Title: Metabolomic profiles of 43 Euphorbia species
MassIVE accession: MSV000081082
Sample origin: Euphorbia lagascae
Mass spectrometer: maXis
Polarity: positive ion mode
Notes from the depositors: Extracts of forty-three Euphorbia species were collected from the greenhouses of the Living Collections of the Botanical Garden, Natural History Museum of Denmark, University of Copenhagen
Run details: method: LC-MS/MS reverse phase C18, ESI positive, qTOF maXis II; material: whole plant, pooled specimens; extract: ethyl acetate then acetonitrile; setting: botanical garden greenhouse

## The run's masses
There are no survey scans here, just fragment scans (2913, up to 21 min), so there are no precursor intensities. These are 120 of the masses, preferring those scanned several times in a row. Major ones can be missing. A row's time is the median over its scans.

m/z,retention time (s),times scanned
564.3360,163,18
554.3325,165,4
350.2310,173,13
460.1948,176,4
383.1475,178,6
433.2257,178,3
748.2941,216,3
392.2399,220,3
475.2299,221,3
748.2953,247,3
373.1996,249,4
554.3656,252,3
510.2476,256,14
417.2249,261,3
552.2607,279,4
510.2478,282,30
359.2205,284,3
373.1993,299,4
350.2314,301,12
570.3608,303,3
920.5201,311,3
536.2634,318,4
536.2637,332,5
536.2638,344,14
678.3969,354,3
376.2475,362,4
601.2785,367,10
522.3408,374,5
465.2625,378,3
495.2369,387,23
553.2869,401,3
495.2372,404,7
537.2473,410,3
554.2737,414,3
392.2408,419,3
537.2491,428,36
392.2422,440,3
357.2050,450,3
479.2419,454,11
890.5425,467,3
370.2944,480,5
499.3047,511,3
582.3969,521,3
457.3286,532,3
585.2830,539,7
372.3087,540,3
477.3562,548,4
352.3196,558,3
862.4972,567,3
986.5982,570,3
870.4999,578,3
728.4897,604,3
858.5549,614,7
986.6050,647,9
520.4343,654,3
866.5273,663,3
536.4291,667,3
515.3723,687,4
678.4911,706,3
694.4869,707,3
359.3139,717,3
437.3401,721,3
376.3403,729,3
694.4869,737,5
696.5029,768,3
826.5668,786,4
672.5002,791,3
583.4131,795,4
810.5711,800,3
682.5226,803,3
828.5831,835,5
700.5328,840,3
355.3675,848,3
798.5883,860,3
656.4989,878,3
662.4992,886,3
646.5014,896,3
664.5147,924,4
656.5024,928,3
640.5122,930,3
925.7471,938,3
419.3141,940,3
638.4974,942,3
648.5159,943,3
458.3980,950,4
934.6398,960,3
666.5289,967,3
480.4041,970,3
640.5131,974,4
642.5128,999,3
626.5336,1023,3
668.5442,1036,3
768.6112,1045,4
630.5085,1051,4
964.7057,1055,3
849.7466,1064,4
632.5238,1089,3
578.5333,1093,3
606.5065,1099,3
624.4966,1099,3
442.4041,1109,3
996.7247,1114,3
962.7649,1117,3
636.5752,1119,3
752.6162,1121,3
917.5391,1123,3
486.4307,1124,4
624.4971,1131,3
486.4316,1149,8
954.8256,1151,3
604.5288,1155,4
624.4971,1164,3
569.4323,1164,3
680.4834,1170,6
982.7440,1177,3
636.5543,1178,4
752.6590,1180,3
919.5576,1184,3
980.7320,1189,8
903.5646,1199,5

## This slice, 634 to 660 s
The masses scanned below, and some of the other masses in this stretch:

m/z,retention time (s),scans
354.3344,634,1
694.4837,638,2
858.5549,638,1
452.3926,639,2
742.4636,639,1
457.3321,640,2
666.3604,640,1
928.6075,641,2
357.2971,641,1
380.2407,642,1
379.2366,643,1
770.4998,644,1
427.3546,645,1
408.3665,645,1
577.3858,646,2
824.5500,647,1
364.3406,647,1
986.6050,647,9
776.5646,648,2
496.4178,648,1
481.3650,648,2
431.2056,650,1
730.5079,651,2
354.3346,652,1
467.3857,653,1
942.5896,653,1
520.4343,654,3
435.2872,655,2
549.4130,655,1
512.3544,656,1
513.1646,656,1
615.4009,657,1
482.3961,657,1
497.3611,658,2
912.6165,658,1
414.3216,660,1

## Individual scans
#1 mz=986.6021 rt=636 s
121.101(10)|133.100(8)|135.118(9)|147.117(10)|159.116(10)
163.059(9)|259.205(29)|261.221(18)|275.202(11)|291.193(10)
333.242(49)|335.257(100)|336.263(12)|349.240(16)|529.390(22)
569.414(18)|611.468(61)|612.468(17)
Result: Low-mass fragments fit 159.116 C12H15+.

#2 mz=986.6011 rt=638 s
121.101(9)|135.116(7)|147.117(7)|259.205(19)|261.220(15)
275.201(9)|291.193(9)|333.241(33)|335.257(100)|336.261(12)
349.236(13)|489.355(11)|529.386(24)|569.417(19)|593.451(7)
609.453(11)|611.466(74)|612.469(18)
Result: Not annotated.

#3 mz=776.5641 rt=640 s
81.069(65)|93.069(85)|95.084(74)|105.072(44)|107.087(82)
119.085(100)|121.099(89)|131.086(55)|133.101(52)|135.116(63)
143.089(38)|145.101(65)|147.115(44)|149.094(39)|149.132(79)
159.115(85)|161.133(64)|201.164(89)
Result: Low-mass fragments fit 159.115 C12H15+, 145.101 C11H13+, 119.085 C9H11+, 95.084 C7H11+, 93.069 C7H9+, 81.069 C6H9+.

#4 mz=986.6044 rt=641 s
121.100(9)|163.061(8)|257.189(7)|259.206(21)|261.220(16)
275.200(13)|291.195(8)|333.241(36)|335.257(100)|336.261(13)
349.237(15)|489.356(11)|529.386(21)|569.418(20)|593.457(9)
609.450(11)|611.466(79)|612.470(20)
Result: No annotation.

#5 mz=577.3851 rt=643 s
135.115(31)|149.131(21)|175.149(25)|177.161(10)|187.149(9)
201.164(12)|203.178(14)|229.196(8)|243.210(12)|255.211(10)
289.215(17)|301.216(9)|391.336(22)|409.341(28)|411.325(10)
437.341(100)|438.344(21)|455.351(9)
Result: Unknown.

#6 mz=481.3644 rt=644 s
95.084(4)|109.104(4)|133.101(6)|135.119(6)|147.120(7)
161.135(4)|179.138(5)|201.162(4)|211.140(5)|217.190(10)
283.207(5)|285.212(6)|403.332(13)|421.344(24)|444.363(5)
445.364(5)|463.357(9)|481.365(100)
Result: Ion formula probably C32H49O3+. A better scan would help confirm this.

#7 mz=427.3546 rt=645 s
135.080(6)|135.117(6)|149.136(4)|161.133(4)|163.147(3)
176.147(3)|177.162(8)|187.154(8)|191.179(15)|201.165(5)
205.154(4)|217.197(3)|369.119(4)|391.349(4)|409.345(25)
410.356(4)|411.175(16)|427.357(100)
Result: Low-mass fragments fit 163.147 C12H19+, 135.080 C9H11O+.

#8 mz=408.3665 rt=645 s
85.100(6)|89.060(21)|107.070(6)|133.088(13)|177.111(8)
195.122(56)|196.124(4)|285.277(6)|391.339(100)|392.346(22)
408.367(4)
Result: Tentatively 2-[2-[2-(2-tetradecoxyethoxy)ethoxy]ethoxy]ethanol, CCCCCCCCCCCCCCOCCOCCOCCOCCO or a related isomer (C22H46O5, [M+NH4]+). Estimated probability 0.60. Likely class: Organooxygen compounds.
Peak assignments: m/z 85.100 C6H13+ | m/z 107.070 C4H11O3+ | m/z 195.122 C8H19O5+ | m/z 391.339 C22H47O5+ | m/z 408.367 C22H50NO5+ precursor

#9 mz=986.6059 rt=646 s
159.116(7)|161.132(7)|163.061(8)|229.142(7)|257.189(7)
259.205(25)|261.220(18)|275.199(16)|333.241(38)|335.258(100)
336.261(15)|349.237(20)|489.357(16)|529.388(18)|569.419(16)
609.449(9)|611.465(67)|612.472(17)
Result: Low-mass fragments fit 159.116 C12H15+.

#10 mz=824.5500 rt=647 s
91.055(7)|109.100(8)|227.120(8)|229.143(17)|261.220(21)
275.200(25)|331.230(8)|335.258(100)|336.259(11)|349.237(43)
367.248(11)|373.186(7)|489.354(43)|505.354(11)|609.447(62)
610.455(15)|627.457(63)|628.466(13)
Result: Low-mass fragments fit 109.100 C8H13+.

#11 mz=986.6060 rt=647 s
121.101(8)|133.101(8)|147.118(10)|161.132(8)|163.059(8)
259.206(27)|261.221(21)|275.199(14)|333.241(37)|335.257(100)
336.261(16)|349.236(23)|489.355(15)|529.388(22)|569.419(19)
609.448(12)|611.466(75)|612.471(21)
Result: Not annotated.

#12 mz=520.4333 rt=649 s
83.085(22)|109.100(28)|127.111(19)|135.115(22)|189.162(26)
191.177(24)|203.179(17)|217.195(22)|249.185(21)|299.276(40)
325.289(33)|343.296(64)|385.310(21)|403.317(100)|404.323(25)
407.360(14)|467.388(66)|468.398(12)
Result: C32H58NO4+; most likely C32H54O4 as [M+NH4]+. No structure assigned. Estimated probability 0.96. Likely class: Prenol lipids.
Peak assignments: m/z 83.085 C6H11+ | m/z 109.100 C8H13+ | m/z 127.111 C8H15O+ | m/z 189.162 C14H21+ | m/z 191.177 C14H23+ | m/z 203.179 C15H23+ | m/z 343.296 C24H39O+ | m/z 403.317 C26H43O3+

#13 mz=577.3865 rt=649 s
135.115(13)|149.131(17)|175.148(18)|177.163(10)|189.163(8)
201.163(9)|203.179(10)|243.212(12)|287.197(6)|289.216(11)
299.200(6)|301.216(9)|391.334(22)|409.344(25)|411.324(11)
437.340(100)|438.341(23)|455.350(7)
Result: Ion formula probably C37H53O5+. Estimated probability 0.84.
Peak assignments: m/z 177.163 C13H21+ | m/z 189.163 C14H21+ | m/z 201.163 C15H21+ | m/z 203.179 C15H23+ | m/z 287.197 C19H27O2+ | m/z 299.200 C20H27O2+ | m/z 391.334 C29H43+ | m/z 409.344 C29H45O+ | m/z 411.324 C28H43O2+ | m/z 437.340 C30H45O2+ | m/z 455.350 C30H47O3+

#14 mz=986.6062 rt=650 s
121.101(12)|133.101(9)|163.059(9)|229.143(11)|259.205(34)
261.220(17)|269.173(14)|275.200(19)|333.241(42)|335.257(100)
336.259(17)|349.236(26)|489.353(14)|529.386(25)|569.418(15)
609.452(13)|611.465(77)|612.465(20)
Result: Unassigned.

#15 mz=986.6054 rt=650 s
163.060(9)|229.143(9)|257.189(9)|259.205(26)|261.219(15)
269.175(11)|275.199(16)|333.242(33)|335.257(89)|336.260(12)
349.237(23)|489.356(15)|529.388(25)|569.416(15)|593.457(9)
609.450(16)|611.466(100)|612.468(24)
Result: Unknown.

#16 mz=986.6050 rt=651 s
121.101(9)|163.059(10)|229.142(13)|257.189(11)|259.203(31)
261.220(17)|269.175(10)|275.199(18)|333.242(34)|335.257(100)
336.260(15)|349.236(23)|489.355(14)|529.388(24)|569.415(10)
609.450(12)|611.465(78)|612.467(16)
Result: Unknown.

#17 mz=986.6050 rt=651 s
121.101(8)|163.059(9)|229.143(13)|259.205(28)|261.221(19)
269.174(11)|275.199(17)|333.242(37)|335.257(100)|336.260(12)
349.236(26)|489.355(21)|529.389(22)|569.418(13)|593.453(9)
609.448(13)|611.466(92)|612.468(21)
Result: No confident match or formula.

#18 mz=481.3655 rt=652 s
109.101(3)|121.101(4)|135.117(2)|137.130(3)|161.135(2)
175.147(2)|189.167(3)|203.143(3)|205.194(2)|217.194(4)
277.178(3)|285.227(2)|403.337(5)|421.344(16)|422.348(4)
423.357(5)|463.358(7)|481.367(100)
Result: Ion formula C32H49O3+; adduct and structure open. A better scan would help confirm this. Estimated probability 0.93.
Peak assignments: m/z 109.101 C8H13+ | m/z 175.147 C13H19+ | m/z 205.194 C15H25+ | m/z 217.194 C16H25+ | m/z 277.178 C17H25O3+ | m/z 421.344 C30H45O+ | m/z 423.357 C30H47O+ | m/z 481.367 C32H49O3+ precursor

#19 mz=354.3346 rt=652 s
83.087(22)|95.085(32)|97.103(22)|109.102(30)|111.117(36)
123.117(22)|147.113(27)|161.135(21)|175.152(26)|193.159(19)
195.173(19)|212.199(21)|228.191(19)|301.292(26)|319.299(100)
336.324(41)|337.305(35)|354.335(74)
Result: Ion formula probably C22H44NO2+.

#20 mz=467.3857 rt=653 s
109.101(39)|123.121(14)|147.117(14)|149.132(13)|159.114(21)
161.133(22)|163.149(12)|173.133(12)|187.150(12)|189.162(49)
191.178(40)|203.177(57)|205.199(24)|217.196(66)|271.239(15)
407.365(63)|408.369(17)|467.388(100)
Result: Mass differences fit C2H4O2 to 407.365. Low-mass fragments fit 109.101 C8H13+.

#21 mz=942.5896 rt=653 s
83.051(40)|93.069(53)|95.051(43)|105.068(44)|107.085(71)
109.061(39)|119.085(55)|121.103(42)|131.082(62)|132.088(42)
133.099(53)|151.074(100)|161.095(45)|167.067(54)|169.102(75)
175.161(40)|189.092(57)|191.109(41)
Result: Ion formula probably C53H84NO13+.

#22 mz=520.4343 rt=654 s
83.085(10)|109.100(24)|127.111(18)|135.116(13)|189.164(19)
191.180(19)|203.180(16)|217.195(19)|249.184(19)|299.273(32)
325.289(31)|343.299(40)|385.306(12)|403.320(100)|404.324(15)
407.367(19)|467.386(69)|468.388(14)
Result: C32H58NO4+; most likely C32H54O4 as [M+NH4]+. No structure assigned.

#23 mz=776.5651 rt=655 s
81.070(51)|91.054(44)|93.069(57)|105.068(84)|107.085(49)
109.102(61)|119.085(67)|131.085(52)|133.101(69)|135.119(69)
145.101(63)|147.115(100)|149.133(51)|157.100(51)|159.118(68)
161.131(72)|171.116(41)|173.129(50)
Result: Low-mass fragments fit 171.116 C13H15+, 157.100 C12H13+, 145.101 C11H13+, 131.085 C10H11+, 119.085 C9H11+, 107.085 C8H11+, 105.068 C8H9+, 93.069 C7H9+, 91.054 C7H7+, 81.070 C6H9+. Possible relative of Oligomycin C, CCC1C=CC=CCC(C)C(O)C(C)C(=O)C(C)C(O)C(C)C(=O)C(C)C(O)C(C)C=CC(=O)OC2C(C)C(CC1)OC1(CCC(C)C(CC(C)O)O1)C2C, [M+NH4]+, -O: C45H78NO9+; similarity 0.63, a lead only.

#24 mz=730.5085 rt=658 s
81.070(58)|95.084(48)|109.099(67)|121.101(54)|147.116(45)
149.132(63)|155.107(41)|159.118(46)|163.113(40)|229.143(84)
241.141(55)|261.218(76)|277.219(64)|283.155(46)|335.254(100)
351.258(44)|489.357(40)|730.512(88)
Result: Low-mass fragments fit 95.084 C7H11+, 81.070 C6H9+.

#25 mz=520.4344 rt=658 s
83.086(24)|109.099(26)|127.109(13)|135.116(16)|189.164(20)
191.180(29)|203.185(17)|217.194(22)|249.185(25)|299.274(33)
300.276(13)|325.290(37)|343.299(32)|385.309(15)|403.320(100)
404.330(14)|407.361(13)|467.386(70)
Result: Low-mass fragments fit 109.099 C8H13+.

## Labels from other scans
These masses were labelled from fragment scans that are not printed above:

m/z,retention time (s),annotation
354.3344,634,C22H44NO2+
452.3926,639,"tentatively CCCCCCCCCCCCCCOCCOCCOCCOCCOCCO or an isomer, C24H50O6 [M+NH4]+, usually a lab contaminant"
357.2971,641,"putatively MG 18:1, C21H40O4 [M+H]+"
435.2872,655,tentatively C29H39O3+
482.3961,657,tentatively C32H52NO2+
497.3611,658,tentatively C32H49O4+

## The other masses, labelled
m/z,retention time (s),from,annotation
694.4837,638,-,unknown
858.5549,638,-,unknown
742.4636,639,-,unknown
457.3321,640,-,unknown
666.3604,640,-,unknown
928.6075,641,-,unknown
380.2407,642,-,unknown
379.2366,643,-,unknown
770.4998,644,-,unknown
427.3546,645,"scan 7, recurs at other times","unknown (perhaps background, or a peak's tail)"
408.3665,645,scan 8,"tentatively 2-[2-[2-(2-tetradecoxyethoxy)ethoxy]ethoxy]ethanol or an isomer, C22H46O5 [M+NH4]+, usually a lab contaminant"
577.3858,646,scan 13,tentatively C37H53O5+
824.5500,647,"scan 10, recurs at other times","unknown (perhaps background, or a peak's tail)"
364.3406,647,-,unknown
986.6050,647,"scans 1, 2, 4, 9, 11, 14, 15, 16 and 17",unknown
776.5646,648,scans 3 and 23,unknown
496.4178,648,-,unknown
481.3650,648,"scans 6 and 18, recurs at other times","tentatively C32H49O3+ (perhaps background, or a peak's tail)"
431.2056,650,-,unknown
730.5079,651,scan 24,unknown
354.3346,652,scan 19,tentatively C22H44NO2+
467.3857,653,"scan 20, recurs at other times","unknown (perhaps background, or a peak's tail)"
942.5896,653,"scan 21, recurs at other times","tentatively C53H84NO13+ (perhaps background, or a peak's tail)"
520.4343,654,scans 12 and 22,probably C32H54O4 [M+NH4]+
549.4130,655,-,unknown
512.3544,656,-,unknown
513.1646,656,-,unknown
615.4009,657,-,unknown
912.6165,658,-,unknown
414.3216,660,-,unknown